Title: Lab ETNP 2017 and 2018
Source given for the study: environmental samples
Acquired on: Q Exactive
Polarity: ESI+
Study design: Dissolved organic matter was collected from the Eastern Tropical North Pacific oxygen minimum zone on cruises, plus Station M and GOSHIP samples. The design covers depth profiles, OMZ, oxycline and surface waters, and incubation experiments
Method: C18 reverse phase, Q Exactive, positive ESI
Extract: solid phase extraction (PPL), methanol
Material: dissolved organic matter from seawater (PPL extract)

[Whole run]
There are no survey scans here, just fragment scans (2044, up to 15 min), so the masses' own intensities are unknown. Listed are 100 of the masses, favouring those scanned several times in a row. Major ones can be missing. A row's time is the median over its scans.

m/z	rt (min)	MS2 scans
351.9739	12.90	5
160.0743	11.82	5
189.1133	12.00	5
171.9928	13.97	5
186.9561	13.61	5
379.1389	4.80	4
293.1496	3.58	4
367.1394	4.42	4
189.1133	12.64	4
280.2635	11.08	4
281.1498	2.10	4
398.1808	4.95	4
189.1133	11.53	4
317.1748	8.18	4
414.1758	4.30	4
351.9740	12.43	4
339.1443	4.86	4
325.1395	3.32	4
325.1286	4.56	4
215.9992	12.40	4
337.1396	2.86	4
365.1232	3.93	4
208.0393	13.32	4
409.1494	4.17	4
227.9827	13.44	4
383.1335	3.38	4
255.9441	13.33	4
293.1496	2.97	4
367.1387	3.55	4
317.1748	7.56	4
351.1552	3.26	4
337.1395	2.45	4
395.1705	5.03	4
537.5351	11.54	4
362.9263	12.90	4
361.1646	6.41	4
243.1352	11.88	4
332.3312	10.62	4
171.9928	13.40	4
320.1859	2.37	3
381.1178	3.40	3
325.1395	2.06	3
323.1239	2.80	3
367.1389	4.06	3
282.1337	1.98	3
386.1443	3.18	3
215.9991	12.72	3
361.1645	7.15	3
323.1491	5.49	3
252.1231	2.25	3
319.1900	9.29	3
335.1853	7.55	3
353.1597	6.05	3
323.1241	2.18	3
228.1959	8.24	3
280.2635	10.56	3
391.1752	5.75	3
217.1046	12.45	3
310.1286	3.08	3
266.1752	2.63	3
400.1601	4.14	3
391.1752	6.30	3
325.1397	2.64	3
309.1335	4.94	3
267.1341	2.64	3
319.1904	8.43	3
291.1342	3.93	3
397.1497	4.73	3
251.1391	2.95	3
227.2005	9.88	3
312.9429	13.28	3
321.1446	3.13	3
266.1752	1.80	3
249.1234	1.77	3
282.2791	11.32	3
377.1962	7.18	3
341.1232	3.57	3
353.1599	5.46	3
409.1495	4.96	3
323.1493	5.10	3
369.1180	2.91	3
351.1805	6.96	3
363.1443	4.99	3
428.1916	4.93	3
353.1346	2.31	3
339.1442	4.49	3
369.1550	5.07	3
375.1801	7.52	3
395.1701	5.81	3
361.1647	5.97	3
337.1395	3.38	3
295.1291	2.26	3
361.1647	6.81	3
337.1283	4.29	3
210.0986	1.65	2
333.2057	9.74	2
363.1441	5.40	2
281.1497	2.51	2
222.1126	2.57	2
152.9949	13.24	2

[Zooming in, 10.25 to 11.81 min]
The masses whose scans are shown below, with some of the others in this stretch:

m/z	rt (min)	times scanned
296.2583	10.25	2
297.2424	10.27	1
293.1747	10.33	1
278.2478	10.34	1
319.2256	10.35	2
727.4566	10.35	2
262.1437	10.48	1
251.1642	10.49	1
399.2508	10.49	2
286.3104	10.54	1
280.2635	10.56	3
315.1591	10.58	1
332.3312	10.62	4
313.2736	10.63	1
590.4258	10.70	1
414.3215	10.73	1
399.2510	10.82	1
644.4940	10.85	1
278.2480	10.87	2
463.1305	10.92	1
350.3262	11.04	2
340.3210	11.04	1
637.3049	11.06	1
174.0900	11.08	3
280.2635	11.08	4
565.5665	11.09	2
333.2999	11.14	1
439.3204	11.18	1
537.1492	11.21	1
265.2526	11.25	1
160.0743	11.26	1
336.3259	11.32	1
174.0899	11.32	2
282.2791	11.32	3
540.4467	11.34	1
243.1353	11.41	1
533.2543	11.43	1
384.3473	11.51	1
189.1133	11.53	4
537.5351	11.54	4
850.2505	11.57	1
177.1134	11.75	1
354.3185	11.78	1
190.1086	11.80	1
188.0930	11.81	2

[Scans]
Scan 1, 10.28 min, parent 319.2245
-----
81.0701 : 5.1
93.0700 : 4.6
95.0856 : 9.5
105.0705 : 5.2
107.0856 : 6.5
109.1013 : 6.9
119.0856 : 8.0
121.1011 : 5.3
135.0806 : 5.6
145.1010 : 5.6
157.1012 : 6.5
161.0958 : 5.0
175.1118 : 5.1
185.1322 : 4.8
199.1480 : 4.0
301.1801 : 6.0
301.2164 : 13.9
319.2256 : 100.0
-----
The ion is C18H32NaO3+. This ion alone may not settle the call.
Peaks:
  81.0701 C6H9+
  93.0700 C7H9+
  95.0856 C7H11+
  105.0705 C8H9+
  107.0856 C8H11+
  109.1013 C8H13+
  119.0856 C9H11+
  121.1011 C9H13+
  135.0806 C9H11O+
  157.1012 C12H13+
  161.0958 C11H13O+
  175.1118 C12H15O+
  199.1480 C15H19+
  319.2256 C18H32NaO3+ (precursor)

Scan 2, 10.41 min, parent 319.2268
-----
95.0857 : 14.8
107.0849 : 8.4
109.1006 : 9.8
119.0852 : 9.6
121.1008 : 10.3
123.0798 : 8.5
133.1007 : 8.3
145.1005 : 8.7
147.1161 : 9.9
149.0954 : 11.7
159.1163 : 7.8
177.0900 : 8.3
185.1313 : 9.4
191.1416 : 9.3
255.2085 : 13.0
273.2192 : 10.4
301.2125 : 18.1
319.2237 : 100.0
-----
Low-mass fragments fit 133.1007 C10H13+, 121.1008 C9H13+, 119.0852 C9H11+, 95.0857 C7H11+. Formula: undetermined. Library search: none.

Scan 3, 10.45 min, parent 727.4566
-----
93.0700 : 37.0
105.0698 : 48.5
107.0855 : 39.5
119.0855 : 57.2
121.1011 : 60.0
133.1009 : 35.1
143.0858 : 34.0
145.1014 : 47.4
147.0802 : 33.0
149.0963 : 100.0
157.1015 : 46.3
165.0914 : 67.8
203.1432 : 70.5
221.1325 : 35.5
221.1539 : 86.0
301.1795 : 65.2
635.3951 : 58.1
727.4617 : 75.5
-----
Tentative formulas, best first: C46H63O7+ 0.71. If right, neutral C46H62O7, [M+H]+. Assuming C46H63O7+: fragment formulas: 635.3951 C39H55O7+, 301.1795 C19H25O3+, 221.1539 C14H21O2+, 221.1325 C17H17+, 203.1432 C14H19O+, 165.0914 C10H13O2+, 157.1015 C12H13+, 149.0963 C10H13O+, 147.0802 C10H11O+, 143.0858 C11H11+, 133.1009 C10H13+, 121.1011 C9H13+, 119.0855 C9H11+, 107.0855 C8H11+, 105.0698 C8H9+, 93.0700 C7H9+. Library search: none.

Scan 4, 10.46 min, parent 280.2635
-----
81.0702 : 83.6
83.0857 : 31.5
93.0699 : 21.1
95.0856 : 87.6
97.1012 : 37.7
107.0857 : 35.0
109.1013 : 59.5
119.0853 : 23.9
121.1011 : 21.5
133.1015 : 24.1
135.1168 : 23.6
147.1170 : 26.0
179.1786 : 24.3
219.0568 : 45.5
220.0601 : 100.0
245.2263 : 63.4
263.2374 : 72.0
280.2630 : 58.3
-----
The ion is C18H34NO+.
Peaks:
  81.0702 C6H9+
  83.0857 C6H11+
  93.0699 C7H9+
  95.0856 C7H11+
  97.1012 C7H13+
  107.0857 C8H11+
  109.1013 C8H13+
  119.0853 C9H11+
  121.1011 C9H13+
  133.1015 C10H13+
  135.1168 C10H15+
  147.1170 C11H15+
  179.1786 C13H23+
  245.2263 C18H29+
  263.2374 C18H31O+
  280.2630 C18H34NO+ (precursor)

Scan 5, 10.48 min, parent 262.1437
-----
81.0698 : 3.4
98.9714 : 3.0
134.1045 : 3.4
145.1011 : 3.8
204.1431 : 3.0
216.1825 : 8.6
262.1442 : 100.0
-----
The ion is C15H20NO3+. A better scan would help confirm this.

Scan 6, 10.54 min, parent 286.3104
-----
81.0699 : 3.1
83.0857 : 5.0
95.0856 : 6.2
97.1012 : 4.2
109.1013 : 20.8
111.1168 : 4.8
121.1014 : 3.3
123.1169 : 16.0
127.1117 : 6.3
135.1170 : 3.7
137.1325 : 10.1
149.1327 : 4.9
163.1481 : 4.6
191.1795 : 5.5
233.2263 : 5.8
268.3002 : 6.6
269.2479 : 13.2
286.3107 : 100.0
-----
Ion formula probably C18H40NO+.
Peaks:
  81.0699 C6H9+
  83.0857 C6H11+
  95.0856 C7H11+
  97.1012 C7H13+
  109.1013 C8H13+
  111.1168 C8H15+
  123.1169 C9H15+
  127.1117 C8H15O+
  137.1325 C10H17+
  268.3002 C18H38N+
  286.3107 C18H40NO+ (precursor)

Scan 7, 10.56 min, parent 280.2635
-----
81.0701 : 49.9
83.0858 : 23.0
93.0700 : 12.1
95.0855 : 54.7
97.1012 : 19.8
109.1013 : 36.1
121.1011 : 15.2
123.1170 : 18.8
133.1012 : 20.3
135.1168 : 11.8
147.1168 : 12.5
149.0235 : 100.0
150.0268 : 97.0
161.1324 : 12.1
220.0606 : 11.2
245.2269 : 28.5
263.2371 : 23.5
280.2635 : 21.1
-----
Ion formula probably C18H34NO+.
Peaks:
  81.0701 C6H9+
  83.0858 C6H11+
  93.0700 C7H9+
  95.0855 C7H11+
  97.1012 C7H13+
  109.1013 C8H13+
  121.1011 C9H13+
  123.1170 C9H15+
  133.1012 C10H13+
  135.1168 C10H15+
  147.1168 C11H15+
  245.2269 C18H29+
  263.2371 C18H31O+
  280.2635 C18H34NO+ (precursor)

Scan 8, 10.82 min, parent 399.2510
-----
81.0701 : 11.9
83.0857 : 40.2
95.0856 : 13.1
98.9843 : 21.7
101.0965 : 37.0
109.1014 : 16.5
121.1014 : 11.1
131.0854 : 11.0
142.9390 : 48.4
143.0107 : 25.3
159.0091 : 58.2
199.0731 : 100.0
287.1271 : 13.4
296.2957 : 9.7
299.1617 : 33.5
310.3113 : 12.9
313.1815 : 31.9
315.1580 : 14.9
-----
Tentatively Tri(butoxyethyl)phosphate, CCCCOCCOP(=O)(OCCOCCCC)OCCOCCCC (C18H39O7P, [M+H]+). Likely class: Organic phosphoric acids and derivatives.
Peaks:
  81.0701 C6H9+
  83.0857 C6H11+
  95.0856 C7H11+
  98.9843 H4O4P+
  101.0965 C6H13O+
  109.1014 C8H13+
  121.1014 C9H13+
  131.0854 C10H11+
  143.0107 C2H8O5P+
  199.0731 C6H16O5P+
  299.1617 C12H28O6P+
Chance of each structure for C18H39O7P [M+H]+:
  62% Tri(butoxyethyl)phosphate, CCCCOCCOP(=O)(OCCOCCCC)OCCOCCCC
  38% other

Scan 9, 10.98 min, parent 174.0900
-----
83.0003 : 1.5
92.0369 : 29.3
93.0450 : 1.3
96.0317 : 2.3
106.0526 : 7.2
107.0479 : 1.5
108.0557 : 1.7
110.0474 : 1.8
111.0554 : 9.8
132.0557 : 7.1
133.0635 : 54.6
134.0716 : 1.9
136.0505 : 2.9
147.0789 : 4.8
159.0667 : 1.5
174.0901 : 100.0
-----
Low-mass fragments fit 132.0557 C7H6N3+. Formula: undetermined. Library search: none.

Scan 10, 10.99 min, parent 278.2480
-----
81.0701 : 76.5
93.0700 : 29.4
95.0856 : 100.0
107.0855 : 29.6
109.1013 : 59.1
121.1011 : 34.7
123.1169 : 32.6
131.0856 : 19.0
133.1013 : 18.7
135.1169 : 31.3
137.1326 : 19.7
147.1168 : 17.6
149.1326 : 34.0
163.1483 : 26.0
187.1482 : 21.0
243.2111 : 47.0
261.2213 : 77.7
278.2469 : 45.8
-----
Likely the lipid FA 18:3 amide (C18H31NO, [M+H]+).
Peaks:
  81.0701 C6H9+
  93.0700 C7H9+
  95.0856 C7H11+
  107.0855 C8H11+
  109.1013 C8H13+
  121.1011 C9H13+
  123.1169 C9H15+
  131.0856 C10H11+
  133.1013 C10H13+
  135.1169 C10H15+
  137.1326 C10H17+
  147.1168 C11H15+
  149.1326 C11H17+
  163.1483 C12H19+
  243.2111 C18H27+
  261.2213 C18H29O+
  278.2469 C18H32NO+ (precursor)

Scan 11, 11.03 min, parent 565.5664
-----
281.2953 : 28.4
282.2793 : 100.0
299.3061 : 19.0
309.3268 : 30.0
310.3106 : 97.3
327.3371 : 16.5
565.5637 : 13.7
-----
Likely N-[2-(hexadecanoylamino)ethyl]octadecanamide, CCCCCCCCCCCCCCCCCC(=O)NCCNC(=O)CCCCCCCCCCCCCCC or a close isomer (C36H72N2O2, [M+H]+). Likely class: Fatty Acyls.
Peaks:
  281.2953 C18H37N2+
  282.2793 C18H36NO+
  299.3061 C18H39N2O+
  309.3268 C20H41N2+
  310.3106 C20H40NO+
  327.3371 C20H43N2O+
  565.5637 C36H73N2O2+ (precursor)

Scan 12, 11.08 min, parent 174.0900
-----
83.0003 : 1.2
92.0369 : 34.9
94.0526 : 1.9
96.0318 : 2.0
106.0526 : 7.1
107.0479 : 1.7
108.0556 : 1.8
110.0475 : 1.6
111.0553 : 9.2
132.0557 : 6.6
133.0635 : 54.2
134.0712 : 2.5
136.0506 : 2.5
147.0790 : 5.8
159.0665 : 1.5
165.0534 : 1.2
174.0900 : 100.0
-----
Losses from the precursor: HCN to 147.0790. Low-mass fragments fit 132.0557 C7H6N3+. Formula: undetermined. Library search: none.

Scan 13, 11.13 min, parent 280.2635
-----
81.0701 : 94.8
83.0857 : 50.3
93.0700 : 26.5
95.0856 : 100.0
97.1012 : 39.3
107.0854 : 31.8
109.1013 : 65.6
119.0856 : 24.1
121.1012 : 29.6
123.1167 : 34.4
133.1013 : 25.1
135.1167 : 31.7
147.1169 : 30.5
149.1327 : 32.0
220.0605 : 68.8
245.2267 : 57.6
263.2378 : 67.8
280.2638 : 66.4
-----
Likely the lipid FA 18:2 amide (C18H33NO, [M+H]+).
Peaks:
  81.0701 C6H9+
  83.0857 C6H11+
  93.0700 C7H9+
  95.0856 C7H11+
  97.1012 C7H13+
  107.0854 C8H11+
  109.1013 C8H13+
  119.0856 C9H11+
  121.1012 C9H13+
  123.1167 C9H15+
  133.1013 C10H13+
  135.1167 C10H15+
  147.1169 C11H15+
  149.1327 C11H17+
  245.2267 C18H29+
  263.2378 C18H31O+
  280.2638 C18H34NO+ (precursor)

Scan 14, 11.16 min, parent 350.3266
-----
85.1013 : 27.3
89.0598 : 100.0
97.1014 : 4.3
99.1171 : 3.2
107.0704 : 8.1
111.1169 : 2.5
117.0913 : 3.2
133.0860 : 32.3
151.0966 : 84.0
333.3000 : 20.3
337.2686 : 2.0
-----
Tentatively 2-[2-(2-tridecoxyethoxy)ethoxy]ethanol, CCCCCCCCCCCCCOCCOCCOCCO or a related isomer (C19H40O4, [M+NH4]+). Likely class: Organooxygen compounds.
Peaks:
  85.1013 C6H13+
  97.1014 C7H13+
  107.0704 C4H11O3+
  151.0966 C6H15O4+
  333.3000 C19H41O4+

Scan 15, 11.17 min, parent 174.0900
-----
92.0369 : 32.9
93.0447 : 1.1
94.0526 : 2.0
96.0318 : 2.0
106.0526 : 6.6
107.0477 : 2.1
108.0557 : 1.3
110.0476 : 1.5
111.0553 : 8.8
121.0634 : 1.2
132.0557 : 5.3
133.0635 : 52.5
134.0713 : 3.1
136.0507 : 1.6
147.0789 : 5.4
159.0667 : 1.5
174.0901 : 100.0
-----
Losses from the precursor: HCN to 147.0789. Low-mass fragments fit 134.0713 C7H8N3+, 132.0557 C7H6N3+. Formula: undetermined. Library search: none.

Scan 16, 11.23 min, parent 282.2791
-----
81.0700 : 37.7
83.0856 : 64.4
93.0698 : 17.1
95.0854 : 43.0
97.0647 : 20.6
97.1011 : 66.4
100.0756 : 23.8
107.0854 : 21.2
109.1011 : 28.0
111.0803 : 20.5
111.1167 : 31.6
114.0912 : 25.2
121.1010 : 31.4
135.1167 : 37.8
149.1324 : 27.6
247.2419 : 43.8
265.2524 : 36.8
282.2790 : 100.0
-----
A weak lead: FA 18:1 amide, C18H35NO, [M+H]+.
Peaks:
  81.0700 C6H9+
  83.0856 C6H11+
  93.0698 C7H9+
  95.0854 C7H11+
  97.0647 C6H9O+
  97.1011 C7H13+
  100.0756 C5H10NO+
  107.0854 C8H11+
  109.1011 C8H13+
  111.0803 C7H11O+
  111.1167 C8H15+
  114.0912 C6H12NO+
  121.1010 C9H13+
  135.1167 C10H15+
  149.1324 C11H17+
  247.2419 C18H31+
  265.2524 C18H33O+
  282.2790 C18H36NO+ (precursor)

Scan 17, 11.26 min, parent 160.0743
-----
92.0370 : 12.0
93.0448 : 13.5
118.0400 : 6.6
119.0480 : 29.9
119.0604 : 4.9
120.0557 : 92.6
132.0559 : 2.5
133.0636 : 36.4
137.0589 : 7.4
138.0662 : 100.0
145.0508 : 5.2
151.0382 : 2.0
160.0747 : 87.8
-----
Losses from the precursor: HCN to 133.0636. Low-mass fragments fit 145.0508 C7H5N4+, 120.0557 C6H6N3+, 118.0400 C6H4N3+, 93.0448 C5H5N2+. Formula: undetermined. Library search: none.

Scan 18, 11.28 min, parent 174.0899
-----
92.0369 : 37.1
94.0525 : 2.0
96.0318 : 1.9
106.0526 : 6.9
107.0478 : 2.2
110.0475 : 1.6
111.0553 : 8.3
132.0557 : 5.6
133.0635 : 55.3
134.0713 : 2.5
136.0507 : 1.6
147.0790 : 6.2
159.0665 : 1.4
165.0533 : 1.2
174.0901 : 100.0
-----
Losses from the precursor: HCN to 147.0790. Low-mass fragments fit 132.0557 C7H6N3+. Formula: undetermined. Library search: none.

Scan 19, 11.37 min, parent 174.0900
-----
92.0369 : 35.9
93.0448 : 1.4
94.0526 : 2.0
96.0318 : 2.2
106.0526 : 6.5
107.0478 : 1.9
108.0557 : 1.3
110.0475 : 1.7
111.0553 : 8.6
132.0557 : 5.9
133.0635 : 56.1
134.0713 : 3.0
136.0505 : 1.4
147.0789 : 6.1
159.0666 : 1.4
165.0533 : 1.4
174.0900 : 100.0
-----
Losses from the precursor: HCN to 147.0789. Low-mass fragments fit 134.0713 C7H8N3+, 132.0557 C7H6N3+. Formula: undetermined. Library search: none.

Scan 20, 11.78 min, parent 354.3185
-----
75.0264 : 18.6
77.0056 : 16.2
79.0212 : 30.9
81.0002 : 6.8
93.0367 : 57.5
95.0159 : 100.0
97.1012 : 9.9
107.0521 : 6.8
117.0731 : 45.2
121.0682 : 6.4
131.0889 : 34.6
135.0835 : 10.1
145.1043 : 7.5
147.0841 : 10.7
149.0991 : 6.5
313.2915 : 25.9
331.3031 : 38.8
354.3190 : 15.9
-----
Low-mass fragments fit 97.1012 C7H13+. Formula: undetermined. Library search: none.

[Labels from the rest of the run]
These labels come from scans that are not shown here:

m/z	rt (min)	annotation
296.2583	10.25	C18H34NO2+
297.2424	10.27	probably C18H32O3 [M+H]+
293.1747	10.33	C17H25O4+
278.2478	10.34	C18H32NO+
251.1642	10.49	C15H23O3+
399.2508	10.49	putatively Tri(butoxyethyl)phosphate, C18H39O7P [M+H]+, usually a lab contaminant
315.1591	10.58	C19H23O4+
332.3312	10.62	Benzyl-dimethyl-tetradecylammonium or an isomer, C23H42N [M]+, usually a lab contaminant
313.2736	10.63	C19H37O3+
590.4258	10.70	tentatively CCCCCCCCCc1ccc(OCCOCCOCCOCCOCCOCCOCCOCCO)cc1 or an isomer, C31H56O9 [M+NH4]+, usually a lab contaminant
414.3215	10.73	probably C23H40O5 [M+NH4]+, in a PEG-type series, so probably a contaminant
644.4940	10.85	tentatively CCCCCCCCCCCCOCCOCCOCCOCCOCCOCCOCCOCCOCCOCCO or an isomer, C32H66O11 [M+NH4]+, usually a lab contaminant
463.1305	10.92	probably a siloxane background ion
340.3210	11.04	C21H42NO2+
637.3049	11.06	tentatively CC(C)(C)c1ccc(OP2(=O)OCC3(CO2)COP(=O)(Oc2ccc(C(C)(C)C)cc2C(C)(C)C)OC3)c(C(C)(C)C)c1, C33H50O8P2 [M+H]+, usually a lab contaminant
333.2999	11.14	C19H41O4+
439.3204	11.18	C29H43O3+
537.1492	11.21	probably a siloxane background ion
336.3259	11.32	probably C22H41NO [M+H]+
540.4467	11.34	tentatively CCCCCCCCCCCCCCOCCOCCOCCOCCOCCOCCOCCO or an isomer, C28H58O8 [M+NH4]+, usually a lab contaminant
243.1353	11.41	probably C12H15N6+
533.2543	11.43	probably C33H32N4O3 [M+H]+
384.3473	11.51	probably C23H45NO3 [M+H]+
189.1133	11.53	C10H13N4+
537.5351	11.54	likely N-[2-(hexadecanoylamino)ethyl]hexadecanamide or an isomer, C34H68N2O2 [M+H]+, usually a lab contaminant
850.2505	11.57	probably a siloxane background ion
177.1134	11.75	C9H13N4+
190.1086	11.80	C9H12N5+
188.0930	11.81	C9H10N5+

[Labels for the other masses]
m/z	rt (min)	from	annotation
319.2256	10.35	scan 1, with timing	probably [M+Na]+ of the molecule that gives 297.2424 (C18H32O3)
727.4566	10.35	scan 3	unlabelled
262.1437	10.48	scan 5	probably C15H20NO3+
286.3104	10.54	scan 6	tentatively C18H40NO+
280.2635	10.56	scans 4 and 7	C18H34NO+
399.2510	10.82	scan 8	tentatively Tri(butoxyethyl)phosphate, C18H39O7P [M+H]+, usually a lab contaminant
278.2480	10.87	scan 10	likely FA 18:3 amide, C18H31NO [M+H]+
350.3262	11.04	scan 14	tentatively 2-[2-(2-tridecoxyethoxy)ethoxy]ethanol or an isomer, C19H40O4 [M+NH4]+, usually a lab contaminant
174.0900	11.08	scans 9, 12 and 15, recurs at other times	unlabelled (perhaps background, or a peak's tail)
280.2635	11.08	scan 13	likely FA 18:2 amide, C18H33NO [M+H]+
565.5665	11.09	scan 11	likely N-[2-(hexadecanoylamino)ethyl]octadecanamide or an isomer, C36H72N2O2 [M+H]+, usually a lab contaminant
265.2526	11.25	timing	probably [M+H-NH3]+ of the molecule that gives 282.2791 (tentatively FA 18:1 amide), usually a lab contaminant
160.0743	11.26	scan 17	unlabelled
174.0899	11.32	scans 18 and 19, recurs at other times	unlabelled (perhaps background, or a peak's tail)
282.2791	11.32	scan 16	tentatively FA 18:1 amide, C18H35NO [M+H]+, usually a lab contaminant
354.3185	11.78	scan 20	unlabelled

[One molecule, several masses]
- At 10.27 min, 2 masses probably come from one molecule, C18H32O3: 297.2424 [M+H]+ and 319.2256 [M+Na]+.
- At 11.32 min, 2 masses probably come from one molecule, tentatively FA 18:1 amide (C18H35NO), usually a lab contaminant: 282.2791 [M+H]+ and 265.2526 [M+H-NH3]+.